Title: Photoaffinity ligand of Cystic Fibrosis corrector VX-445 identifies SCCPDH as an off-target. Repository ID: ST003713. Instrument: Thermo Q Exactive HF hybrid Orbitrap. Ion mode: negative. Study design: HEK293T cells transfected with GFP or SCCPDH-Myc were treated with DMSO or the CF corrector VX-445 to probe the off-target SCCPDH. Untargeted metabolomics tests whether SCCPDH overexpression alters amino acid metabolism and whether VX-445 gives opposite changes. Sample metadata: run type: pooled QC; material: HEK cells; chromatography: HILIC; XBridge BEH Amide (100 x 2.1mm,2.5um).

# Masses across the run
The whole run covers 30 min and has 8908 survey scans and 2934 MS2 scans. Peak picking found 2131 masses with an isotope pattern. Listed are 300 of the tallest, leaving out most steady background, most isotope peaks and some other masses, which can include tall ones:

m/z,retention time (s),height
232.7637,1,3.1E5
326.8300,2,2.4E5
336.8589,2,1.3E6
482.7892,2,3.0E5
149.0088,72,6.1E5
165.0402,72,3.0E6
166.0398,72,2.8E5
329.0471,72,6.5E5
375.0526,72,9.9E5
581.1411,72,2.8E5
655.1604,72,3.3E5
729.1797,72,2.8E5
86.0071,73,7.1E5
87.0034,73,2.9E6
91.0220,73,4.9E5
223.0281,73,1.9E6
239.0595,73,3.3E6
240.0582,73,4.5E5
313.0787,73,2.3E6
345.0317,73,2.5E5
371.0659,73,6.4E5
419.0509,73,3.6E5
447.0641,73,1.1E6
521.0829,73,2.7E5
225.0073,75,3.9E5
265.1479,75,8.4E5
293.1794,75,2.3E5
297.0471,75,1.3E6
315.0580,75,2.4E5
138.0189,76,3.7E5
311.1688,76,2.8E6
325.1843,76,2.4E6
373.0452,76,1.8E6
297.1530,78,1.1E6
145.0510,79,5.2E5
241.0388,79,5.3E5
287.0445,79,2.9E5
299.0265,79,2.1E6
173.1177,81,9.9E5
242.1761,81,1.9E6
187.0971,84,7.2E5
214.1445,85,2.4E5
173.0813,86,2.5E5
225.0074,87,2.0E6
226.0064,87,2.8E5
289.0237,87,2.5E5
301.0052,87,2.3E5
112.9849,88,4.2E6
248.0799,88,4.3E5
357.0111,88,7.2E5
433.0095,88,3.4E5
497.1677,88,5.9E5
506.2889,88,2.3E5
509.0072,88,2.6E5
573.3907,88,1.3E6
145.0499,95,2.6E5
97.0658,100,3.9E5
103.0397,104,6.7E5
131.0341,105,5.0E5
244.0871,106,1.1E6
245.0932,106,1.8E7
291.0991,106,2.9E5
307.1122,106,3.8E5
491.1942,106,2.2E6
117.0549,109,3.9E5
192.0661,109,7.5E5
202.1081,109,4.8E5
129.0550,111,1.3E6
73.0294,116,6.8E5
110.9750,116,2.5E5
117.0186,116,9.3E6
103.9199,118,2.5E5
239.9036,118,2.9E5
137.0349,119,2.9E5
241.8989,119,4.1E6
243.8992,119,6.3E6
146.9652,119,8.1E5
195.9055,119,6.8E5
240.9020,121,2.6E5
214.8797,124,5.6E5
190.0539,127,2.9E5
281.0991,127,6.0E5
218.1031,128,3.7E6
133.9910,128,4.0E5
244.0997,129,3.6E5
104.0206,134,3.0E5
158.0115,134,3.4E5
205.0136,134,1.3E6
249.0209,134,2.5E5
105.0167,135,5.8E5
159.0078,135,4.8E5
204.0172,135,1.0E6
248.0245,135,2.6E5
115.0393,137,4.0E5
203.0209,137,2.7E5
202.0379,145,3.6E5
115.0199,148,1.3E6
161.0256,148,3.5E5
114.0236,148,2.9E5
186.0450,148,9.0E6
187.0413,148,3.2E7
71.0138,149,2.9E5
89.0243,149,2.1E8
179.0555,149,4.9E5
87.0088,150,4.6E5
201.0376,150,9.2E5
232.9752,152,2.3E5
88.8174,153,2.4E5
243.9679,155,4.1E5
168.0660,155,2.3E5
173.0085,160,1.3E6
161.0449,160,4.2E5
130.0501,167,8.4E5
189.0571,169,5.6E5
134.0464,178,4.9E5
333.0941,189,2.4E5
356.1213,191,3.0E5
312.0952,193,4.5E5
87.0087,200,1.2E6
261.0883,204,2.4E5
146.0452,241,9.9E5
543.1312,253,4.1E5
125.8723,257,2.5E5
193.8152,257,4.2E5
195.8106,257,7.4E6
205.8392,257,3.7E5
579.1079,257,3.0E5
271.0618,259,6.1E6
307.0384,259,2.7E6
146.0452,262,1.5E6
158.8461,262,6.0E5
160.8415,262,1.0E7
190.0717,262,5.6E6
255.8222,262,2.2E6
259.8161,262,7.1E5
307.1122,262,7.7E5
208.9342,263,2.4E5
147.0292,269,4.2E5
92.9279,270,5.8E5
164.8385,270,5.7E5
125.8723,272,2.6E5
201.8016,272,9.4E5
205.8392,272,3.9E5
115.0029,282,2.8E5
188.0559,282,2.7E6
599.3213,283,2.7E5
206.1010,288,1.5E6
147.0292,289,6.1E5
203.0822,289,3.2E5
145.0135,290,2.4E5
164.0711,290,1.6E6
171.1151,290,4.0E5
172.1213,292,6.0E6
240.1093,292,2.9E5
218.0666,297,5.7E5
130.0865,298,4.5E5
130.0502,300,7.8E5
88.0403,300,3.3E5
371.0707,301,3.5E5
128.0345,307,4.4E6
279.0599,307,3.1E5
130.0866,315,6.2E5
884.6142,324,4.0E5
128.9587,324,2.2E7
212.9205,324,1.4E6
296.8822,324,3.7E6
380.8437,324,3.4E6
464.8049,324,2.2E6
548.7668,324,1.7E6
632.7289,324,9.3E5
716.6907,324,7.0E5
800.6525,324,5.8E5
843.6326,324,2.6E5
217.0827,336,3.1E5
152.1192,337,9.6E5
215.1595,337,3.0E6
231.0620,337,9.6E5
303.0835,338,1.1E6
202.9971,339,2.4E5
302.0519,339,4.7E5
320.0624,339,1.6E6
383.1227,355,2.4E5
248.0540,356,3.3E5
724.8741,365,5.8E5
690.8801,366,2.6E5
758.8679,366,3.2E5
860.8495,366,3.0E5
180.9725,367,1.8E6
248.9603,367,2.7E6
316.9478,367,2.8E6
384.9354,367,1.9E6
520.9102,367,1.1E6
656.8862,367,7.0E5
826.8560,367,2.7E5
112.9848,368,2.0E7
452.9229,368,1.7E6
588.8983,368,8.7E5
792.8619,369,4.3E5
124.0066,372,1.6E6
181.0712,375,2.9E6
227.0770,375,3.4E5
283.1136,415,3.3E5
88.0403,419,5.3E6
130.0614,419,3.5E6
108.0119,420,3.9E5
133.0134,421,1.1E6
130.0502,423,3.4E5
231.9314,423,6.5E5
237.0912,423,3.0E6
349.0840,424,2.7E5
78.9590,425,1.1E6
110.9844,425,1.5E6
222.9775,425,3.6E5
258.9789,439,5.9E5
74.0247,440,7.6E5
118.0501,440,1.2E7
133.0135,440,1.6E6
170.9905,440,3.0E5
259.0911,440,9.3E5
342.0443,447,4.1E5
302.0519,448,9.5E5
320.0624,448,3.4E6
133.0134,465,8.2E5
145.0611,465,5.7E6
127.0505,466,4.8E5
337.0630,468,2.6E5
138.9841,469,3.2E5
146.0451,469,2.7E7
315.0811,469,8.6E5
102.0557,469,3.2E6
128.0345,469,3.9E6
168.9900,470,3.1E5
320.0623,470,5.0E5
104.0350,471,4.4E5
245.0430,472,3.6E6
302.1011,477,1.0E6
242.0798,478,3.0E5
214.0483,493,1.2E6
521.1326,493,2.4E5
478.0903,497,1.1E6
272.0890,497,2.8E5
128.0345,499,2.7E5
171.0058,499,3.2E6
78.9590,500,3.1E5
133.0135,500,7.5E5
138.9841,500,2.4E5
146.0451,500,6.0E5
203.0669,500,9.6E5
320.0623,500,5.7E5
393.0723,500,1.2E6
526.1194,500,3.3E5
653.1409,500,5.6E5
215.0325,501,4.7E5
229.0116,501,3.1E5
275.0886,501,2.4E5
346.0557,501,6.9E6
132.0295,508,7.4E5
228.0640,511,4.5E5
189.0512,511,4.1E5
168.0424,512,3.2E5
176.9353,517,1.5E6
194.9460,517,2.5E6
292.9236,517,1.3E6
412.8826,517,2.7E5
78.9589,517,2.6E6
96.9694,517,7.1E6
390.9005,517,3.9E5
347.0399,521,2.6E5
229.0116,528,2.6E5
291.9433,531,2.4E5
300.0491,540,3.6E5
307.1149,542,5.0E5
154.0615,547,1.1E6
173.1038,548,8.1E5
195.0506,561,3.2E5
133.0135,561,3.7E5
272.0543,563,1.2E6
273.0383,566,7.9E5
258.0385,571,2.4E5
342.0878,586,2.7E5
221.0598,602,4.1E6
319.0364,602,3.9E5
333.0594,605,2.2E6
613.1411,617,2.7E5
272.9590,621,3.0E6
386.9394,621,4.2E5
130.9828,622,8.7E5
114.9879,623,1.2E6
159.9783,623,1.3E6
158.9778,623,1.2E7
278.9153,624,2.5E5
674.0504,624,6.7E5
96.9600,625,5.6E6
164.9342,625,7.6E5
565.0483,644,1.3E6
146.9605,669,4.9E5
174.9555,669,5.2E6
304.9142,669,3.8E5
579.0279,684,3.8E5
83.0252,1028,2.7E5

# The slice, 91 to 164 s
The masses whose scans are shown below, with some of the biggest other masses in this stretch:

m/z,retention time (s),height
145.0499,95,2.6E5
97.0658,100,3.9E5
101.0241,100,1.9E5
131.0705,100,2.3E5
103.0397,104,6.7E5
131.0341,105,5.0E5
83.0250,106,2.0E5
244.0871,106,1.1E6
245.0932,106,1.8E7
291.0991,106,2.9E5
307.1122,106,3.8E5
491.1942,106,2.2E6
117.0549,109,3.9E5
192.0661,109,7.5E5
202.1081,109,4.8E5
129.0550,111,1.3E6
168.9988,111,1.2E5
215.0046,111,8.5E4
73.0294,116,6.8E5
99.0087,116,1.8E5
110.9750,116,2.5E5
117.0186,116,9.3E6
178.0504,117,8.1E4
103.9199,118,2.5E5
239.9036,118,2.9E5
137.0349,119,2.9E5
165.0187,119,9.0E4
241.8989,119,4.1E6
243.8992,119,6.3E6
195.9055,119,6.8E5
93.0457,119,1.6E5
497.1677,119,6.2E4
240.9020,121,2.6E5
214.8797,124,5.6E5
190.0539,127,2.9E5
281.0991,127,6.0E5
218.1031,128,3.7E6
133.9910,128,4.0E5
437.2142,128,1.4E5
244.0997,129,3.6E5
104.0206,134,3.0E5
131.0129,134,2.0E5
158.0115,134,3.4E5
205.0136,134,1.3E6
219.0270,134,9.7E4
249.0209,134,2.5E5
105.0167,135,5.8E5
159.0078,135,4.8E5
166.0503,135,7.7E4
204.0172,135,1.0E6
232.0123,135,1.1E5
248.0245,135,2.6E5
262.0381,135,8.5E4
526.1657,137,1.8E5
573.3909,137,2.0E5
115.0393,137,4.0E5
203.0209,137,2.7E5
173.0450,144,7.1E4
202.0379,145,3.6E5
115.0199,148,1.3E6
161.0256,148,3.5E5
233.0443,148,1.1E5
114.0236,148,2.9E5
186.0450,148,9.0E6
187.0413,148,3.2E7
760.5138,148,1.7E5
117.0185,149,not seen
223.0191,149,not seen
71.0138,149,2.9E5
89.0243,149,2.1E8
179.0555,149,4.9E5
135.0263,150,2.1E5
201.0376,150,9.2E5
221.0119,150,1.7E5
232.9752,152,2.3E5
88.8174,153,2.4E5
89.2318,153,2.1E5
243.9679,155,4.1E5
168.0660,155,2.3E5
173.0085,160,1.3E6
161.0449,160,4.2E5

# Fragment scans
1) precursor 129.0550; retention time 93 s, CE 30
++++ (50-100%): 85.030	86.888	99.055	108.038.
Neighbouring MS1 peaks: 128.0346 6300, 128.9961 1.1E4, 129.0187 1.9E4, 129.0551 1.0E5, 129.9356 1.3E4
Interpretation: Best ion formula, uncertain: C6H9O3-. Much of the strong signal is not assigned to this ion.

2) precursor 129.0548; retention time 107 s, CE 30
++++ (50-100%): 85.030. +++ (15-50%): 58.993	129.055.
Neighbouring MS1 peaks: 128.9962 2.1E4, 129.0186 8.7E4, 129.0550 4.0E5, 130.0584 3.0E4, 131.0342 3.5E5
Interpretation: C6H9O3-; most likely C6H10O3 as [M-H]-. No structure assigned. (p = 0.96).
Peak assignments: m/z 85.030 C4H5O2- | m/z 129.055 C6H9O3- (precursor)

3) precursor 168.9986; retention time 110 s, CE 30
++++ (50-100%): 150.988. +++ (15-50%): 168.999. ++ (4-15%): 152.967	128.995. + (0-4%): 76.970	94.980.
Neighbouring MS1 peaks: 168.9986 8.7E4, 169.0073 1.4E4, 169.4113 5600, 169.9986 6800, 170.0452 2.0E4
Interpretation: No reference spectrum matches. Tentative formulas, best first: C4H9O3S2- 0.56. The first would be C4H10O3S2 as [M-H]-. Under C4H9O3S2-: assigned ions: 152.967 C3H5O3S2-, 150.988 C4H7O2S2-. Neutral losses: H2O to 150.988.

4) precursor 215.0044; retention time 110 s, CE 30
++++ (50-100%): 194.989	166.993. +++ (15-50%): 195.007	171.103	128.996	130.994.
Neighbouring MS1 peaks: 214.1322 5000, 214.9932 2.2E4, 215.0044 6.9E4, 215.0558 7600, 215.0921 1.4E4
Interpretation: Likely inorganic or metal-containing ion. A better scan would help confirm this. (p = 0.78)

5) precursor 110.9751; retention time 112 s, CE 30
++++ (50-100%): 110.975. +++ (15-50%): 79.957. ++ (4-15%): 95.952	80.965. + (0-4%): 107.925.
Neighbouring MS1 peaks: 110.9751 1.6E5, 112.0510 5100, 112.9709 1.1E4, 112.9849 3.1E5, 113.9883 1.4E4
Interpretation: Likely Methyl bisulfate, COS(=O)(=O)O (CH4O4S, [M-H]-). (p = 0.81). Likely class: Organic sulfuric acids and derivatives.
Peak assignments: m/z 80.965 HO3S- | m/z 110.975 CH3O4S- (precursor)
Structure candidates for CH4O4S [M-H]-, most likely first: Methyl bisulfate, COS(=O)(=O)O: 0.81 | other: 0.19

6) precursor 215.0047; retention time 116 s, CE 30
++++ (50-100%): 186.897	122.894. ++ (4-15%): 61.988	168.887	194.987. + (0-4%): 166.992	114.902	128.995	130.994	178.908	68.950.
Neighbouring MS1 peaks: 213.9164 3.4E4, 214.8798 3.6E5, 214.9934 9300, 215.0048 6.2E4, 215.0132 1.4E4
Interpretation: Likely inorganic or metal-containing ion. (p = 0.80) The spectrum may be mixed.

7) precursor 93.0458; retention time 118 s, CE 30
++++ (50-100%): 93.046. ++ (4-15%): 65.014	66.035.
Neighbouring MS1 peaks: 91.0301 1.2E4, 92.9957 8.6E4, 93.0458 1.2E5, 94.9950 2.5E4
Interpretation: C5H5N2-; most likely C5H6N2 as [M-H]-. No structure assigned. (p = 0.86).
Peak assignments: m/z 65.014 C3HN2- | m/z 66.035 C4H4N- | m/z 93.046 C5H5N2- (precursor)

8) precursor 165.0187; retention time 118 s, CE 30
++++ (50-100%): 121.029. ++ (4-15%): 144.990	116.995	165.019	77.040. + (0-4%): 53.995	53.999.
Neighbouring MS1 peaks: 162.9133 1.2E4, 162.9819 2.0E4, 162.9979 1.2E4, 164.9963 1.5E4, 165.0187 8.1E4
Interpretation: C8H5O4-; most likely C8H6O4 as [M-H]-. No structure assigned. (p = 0.91).
Peak assignments: m/z 77.040 C6H5- | m/z 121.029 C7H5O2- | m/z 165.019 C8H5O4- (precursor)
Structure candidates for C8H6O4 [M-H]-, most likely first: Terephthalic acid, O=C(O)c1ccc(C(=O)O)cc1: 0.28 | other: 0.72

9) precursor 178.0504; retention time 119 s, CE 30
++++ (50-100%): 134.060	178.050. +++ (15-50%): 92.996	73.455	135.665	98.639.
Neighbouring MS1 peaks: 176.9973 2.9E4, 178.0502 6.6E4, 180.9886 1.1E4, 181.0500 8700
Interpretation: C9H8NO3-; most likely C9H9NO3 as [M-H]-. No structure assigned. (p = 0.98).
Peak assignments: m/z 134.060 C8H8NO- | m/z 178.050 C9H8NO3- (precursor)
Structure candidates for C9H9NO3 [M-H]-, most likely first: 4-Acetamidobenzoic acid, CC(=O)Nc1ccc(C(=O)O)cc1: 0.11 | Hippuric acid, O=C(O)CNC(=O)c1ccccc1: 0.06 | other: 0.83

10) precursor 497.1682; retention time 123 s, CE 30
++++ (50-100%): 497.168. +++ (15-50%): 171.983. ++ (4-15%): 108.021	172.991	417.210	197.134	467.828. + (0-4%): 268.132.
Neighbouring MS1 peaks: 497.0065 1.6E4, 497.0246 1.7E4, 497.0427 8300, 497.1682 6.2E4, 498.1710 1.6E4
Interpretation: C24H33O7S2-; most likely C24H34O7S2 as [M-H]-. No structure assigned. (p = 0.98).
Peak assignments: m/z 172.991 C6H5O4S- | m/z 197.134 C15H17- | m/z 417.210 C24H33O4S- | m/z 497.168 C24H33O7S2- (precursor)
Structure candidates for C24H34O7S2 [M-H]-, most likely first: 4-dodecyl-2-(4-sulfophenoxy)benzenesulfonic acid, CCCCCCCCCCCCc1ccc(S(=O)(=O)O)c(Oc2ccc(S(=O)(=O)O)cc2)c1: 0.09 | 2-dodecyl-4-(4-sulfophenoxy)benzenesulfonic acid, CCCCCCCCCCCCc1cc(Oc2ccc(S(=O)(=O)O)cc2)ccc1S(=O)(=O)O: 0.04 | other: 0.87

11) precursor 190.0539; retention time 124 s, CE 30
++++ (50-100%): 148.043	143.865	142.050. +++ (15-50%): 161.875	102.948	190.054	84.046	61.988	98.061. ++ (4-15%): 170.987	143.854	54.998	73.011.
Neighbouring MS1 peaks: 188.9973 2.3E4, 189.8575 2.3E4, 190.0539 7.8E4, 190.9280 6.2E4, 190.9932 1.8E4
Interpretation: The ion is C7H12NO3S-. (p = 1.00).
Peak assignments: m/z 73.011 C3H5S- | m/z 84.046 C4H6NO- | m/z 98.061 C5H8NO- | m/z 142.050 C6H8NO3- | m/z 148.043 C5H10NO2S- | m/z 190.054 C7H12NO3S- (precursor)

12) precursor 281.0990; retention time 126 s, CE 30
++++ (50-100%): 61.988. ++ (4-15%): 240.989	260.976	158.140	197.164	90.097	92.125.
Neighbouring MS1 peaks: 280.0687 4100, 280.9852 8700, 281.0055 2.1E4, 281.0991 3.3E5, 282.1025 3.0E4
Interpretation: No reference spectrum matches. Tentative formulas, best first: C9H17N2O8- 0.18.

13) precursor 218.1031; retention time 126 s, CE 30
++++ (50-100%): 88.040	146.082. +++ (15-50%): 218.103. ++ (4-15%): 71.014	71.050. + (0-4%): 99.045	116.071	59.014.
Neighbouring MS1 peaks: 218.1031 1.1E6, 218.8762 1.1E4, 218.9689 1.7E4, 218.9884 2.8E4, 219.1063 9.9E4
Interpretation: [M-H]- of pantothenic acid (C9H17NO5); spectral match. CC(C)(CO)C(O)C(=O)NCCC(=O)O.
Peak assignments: m/z 59.014 C2H3O2- acetate or sugar cross-ring ion | m/z 71.014 C3H3O2- | m/z 71.050 C4H7O- (*C(C)(C)CO) | m/z 88.040 C3H6NO2- | m/z 99.045 C5H7O2- | m/z 116.071 C5H10NO2- | m/z 146.082 C6H12NO3- (*NC(=O)C(O)C(C)(C)CO) | m/z 218.103 C9H16NO5- (precursor)

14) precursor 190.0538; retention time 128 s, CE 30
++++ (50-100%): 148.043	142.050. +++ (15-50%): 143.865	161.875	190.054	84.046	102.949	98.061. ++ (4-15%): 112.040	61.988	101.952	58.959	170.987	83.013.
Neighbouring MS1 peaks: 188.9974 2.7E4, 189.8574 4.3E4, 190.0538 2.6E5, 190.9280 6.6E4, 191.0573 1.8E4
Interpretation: The ion is C7H12NO3S-. (p = 1.00). Likely class: Carboxylic acids and derivatives.
Peak assignments: m/z 83.013 C4H3O2- | m/z 84.046 C4H6NO- | m/z 98.061 C5H8NO- | m/z 112.040 C5H6NO2- | m/z 142.050 C6H8NO3- | m/z 148.043 C5H10NO2S- | m/z 190.054 C7H12NO3S- (precursor)

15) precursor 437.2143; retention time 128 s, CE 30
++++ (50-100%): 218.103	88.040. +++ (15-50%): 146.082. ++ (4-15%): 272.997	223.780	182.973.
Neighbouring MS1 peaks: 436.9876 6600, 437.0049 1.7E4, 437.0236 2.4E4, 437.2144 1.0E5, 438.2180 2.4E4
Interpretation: Comes out with scan 13, and together they fit one molecule, C9H17NO5, as [M-H]- there and [2M-H]- here. That would make the ion C18H33N2O10-.
Peak assignments: m/z 88.040 C3H6NO2- | m/z 146.082 C6H12NO3- | m/z 218.103 C9H16NO5-

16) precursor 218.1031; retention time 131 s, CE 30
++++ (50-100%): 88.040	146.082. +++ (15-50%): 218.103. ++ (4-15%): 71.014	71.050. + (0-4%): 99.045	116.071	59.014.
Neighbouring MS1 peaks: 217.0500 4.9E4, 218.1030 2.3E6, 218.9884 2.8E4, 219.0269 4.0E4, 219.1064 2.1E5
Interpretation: Putatively pantothenic acid (C9H17NO5, [M-H]-): CC(C)(CO)C(O)C(=O)NCCC(=O)O.
Peak assignments: m/z 59.014 C2H3O2- acetate or sugar cross-ring ion | m/z 71.014 C3H3O2- | m/z 71.050 C4H7O- (*C(C)(C)CO) | m/z 88.040 C3H6NO2- | m/z 99.045 C5H7O2- | m/z 116.071 C5H10NO2- | m/z 146.082 C6H12NO3- (*NC(=O)C(O)C(C)(C)CO) | m/z 218.103 C9H16NO5- (precursor)

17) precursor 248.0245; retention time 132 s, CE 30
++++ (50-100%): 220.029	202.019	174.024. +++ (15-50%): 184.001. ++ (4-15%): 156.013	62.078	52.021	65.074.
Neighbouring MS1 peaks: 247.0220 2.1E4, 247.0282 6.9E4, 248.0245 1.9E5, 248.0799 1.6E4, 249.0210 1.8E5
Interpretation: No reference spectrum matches. Tentative formulas, best first: C8H10NO6S- 0.31. Neutral losses: CO to 220.029, CH2O2 to 202.019, C2H2O3 to 174.024.

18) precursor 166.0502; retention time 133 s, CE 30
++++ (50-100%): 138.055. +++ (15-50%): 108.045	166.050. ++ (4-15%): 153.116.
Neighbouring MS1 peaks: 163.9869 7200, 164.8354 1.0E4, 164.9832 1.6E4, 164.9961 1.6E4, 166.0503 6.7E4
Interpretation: C8H8NO3-; most likely C8H9NO3 as [M-H]-. No structure assigned. (p = 0.97).
Peak assignments: m/z 108.045 C6H6NO- | m/z 138.055 C7H8NO2- | m/z 166.050 C8H8NO3- (precursor)
Structure candidates for C8H9NO3 [M-H]-, most likely first: Pyridoxal, Cc1ncc(CO)c(C=O)c1O: 0.20 | other: 0.80

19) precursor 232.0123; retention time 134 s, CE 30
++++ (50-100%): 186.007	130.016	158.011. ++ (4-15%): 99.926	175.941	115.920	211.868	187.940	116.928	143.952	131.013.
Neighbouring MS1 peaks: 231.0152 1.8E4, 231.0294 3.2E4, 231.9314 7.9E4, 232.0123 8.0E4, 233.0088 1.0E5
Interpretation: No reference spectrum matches. Tentative formulas, best first: C7H7ClN3O4- 0.55. Under C7H7ClN3O4-: fragments: 186.007 C6H5ClN3O2-, 158.011 C5H5ClN3O-, 130.016 C4H5ClN3-. Neutral losses: CH2O2 to 186.007, C2H2O3 to 158.011. The spectrum may be mixed.

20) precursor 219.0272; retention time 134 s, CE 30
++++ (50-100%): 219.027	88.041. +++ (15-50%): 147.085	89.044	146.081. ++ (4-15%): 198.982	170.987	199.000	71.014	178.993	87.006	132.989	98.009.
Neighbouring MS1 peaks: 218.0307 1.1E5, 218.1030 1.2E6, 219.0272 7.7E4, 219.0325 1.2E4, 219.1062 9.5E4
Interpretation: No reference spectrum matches. No confident formula. The spectrum may be mixed.

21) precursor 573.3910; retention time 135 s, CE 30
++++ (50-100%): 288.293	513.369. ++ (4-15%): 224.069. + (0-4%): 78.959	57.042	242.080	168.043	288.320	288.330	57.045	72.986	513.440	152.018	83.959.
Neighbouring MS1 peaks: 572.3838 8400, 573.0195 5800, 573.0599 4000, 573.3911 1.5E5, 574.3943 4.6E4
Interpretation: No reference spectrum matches. Tentative formulas, best first: C33H53N2O6- 0.33. Neutral losses: C2H4O2 to 513.369.

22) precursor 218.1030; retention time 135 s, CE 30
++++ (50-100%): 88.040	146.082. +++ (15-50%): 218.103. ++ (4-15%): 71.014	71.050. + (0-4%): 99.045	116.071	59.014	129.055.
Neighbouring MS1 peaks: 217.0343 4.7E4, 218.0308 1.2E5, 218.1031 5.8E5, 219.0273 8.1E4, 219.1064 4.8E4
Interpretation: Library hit: pantothenic acid; C9H17NO5; [M-H]-; CC(C)(CO)C(O)C(=O)NCCC(=O)O.
Peak assignments: m/z 59.014 C2H3O2- acetate or sugar cross-ring ion | m/z 71.014 C3H3O2- | m/z 71.050 C4H7O- (*C(C)(C)CO) | m/z 88.040 C3H6NO2- | m/z 99.045 C5H7O2- | m/z 116.071 C5H10NO2- | m/z 129.055 C6H9O3- (*C(=O)C(O)C(C)(C)CO) | m/z 146.082 C6H12NO3- (*NC(=O)C(O)C(C)(C)CO) | m/z 218.103 C9H16NO5- (precursor)

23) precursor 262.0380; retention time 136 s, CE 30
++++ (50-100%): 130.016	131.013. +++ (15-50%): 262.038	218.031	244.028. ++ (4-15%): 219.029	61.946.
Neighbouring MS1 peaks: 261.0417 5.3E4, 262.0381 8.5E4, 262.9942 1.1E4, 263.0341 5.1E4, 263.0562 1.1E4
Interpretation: Likely metal adduct ion. (p = 0.60)

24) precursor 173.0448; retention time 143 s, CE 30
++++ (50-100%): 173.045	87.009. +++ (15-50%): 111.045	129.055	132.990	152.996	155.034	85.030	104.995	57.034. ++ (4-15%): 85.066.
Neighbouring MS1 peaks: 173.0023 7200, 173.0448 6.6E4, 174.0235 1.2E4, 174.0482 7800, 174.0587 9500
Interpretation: The ion is C7H9O5-. (p = 0.92).
Peak assignments: m/z 57.034 C3H5O- | m/z 85.030 C4H5O2- | m/z 85.066 C5H9O- | m/z 87.009 C3H3O3- | m/z 111.045 C6H7O2- | m/z 129.055 C6H9O3- | m/z 155.034 C7H7O4- | m/z 173.045 C7H9O5- (precursor)

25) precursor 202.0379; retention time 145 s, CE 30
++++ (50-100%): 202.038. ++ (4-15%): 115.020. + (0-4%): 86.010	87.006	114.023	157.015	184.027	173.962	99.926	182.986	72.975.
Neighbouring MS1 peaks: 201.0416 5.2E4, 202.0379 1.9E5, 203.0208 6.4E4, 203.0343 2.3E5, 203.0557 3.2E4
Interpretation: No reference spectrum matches. No confident formula. Neutral losses: H2O to 184.027, CH3NO to 157.015.

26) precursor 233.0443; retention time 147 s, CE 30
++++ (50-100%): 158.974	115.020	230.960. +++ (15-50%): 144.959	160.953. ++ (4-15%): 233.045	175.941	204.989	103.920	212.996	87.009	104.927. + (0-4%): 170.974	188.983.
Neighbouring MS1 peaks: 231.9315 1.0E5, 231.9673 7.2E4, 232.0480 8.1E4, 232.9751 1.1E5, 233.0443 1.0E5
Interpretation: Likely inorganic or metal-containing ion. (p = 0.80) The spectrum may be mixed.

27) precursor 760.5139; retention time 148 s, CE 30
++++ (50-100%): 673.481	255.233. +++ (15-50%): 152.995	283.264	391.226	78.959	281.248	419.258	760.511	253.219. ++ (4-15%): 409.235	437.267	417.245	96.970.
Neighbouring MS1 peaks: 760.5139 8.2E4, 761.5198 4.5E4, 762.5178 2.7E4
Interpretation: Level 3: PS 34:1 | C40H76NO10P | [M-H]-.
Peak assignments: m/z 78.959 O3P- | m/z 96.970 H2O4P- | m/z 152.995 C3H6O5P- | m/z 255.233 C16H31O2- | m/z 281.248 C18H33O2- | m/z 283.264 C18H35O2- | m/z 419.258 C21H40O6P- | m/z 437.267 C21H42O7P- | m/z 760.511 C40H75NO10P- (precursor)

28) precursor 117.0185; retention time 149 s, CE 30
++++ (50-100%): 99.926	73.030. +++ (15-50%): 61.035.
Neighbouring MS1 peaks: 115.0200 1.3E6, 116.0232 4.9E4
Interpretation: Best ion formula, uncertain: C4H5O4-.

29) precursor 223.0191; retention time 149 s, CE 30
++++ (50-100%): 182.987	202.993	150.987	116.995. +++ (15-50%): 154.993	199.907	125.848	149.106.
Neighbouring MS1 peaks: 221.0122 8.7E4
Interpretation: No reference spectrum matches. Tentative formulas, best first: C9H7N2O3S- 0.23; C5H7N2O8- 0.20; C7H12O4PS- 0.09.

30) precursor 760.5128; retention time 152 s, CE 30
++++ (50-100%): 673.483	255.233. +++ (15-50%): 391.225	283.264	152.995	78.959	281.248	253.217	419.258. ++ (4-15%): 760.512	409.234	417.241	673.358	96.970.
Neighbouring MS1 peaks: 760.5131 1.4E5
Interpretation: phosphatidylserine; PS 34:1; C40H76NO10P; [M-H]-.
Peak assignments: m/z 78.959 O3P- | m/z 96.970 H2O4P- | m/z 152.995 C3H6O5P- | m/z 253.217 C16H29O2- | m/z 255.233 C16H31O2- | m/z 281.248 C18H33O2- | m/z 283.264 C18H35O2- | m/z 419.258 C21H40O6P- | m/z 760.512 C40H75NO10P- (precursor)

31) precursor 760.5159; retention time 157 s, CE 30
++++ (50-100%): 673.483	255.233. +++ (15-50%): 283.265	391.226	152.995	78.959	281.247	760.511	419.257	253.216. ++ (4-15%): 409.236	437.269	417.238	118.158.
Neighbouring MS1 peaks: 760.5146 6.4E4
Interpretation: PS 34:1, C40H76NO10P, [M-H]-; phosphatidylserine by its class-specific fragments.
Peak assignments: m/z 78.959 O3P- | m/z 152.995 C3H6O5P- | m/z 253.216 C16H29O2- | m/z 255.233 C16H31O2- | m/z 281.247 C18H33O2- | m/z 283.265 C18H35O2- | m/z 419.257 C21H40O6P- | m/z 437.269 C21H42O7P- | m/z 760.511 C40H75NO10P- (precursor)

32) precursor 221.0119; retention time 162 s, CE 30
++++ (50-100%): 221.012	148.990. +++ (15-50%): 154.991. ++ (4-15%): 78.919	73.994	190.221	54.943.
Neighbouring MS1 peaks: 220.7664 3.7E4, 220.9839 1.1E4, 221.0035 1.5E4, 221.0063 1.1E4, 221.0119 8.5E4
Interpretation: Ion C10H6ClN2O2-; neutral C10H7ClN2O2, RDBE 8; structure open.
Peak assignments: m/z 154.991 C7H4ClO2- | m/z 221.012 C10H6ClN2O2- (precursor)

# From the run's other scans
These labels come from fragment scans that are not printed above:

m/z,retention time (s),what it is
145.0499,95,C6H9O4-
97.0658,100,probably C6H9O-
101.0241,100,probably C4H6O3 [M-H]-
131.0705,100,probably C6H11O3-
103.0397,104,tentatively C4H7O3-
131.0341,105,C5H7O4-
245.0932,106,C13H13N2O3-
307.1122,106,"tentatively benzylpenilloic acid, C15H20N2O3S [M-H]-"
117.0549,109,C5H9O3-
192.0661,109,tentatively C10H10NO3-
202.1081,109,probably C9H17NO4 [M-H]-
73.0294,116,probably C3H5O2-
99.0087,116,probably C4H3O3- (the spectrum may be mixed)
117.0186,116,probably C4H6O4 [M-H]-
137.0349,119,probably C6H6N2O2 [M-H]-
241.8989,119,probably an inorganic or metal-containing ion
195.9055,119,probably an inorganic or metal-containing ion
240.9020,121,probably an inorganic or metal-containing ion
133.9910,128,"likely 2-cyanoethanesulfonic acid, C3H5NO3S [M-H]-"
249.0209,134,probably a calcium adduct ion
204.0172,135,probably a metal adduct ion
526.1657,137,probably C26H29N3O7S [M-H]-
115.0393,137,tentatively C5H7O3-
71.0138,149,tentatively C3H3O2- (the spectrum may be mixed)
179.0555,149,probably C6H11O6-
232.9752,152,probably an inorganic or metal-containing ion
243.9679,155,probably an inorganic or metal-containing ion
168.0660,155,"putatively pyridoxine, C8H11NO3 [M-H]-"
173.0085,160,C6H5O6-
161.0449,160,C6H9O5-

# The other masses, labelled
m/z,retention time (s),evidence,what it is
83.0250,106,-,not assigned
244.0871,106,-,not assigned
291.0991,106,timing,probably [M+HCOO]- of the molecule that gives 245.0932 (C13H14N2O3)
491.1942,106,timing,probably [2M-H]- of the molecule that gives 245.0932 (C13H14N2O3)
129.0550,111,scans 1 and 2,probably C6H10O3 [M-H]-
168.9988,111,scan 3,not assigned
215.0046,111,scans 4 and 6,probably an inorganic or metal-containing ion
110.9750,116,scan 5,"likely Methyl bisulfate, CH4O4S [M-H]-"
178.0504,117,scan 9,probably C9H9NO3 [M-H]-
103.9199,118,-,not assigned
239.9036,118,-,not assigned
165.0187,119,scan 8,probably C8H6O4 [M-H]-
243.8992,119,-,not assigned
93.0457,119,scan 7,probably C5H6N2 [M-H]-
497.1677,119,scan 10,probably C24H34O7S2 [M-H]-
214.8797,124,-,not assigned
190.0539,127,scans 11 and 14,C7H12NO3S-
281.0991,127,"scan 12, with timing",probably [M+NO3]- of the molecule that gives 218.1031 (putatively pantothenic acid)
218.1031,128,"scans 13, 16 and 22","putatively pantothenic acid, C9H17NO5 [M-H]-"
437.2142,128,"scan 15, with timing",probably [2M-H]- of the molecule that gives 218.1031 (putatively pantothenic acid)
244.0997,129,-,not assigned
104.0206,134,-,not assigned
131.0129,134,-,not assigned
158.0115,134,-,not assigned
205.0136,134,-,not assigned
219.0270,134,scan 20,not assigned
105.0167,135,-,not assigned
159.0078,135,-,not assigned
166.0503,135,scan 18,probably C8H9NO3 [M-H]-
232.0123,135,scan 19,not assigned
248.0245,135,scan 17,not assigned
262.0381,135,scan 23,probably a metal adduct ion
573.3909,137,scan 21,not assigned
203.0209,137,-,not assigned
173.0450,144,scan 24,C7H9O5-
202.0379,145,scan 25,not assigned
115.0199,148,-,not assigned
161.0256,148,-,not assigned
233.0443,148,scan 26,probably an inorganic or metal-containing ion
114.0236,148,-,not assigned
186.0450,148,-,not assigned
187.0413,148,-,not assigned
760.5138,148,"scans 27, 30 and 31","PS 34:1, C40H76NO10P [M-H]-"
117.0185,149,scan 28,"tentatively C4H5O4- (not in the survey scan, so doubtful)"
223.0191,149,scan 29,not assigned
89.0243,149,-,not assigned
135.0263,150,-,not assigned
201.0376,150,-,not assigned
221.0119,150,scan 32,C10H6ClN2O2-
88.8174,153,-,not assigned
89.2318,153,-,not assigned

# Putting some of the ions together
- At 106 s, 3 masses probably come from one molecule, C13H14N2O3: 245.0932 [M-H]-, 291.0991 [M+HCOO]- and 491.1942 [2M-H]-.
- At 128 s, 3 masses probably come from one molecule, putatively pantothenic acid (C9H17NO5): 218.1031 [M-H]-, 281.0991 [M+NO3]- and 437.2142 [2M-H]-.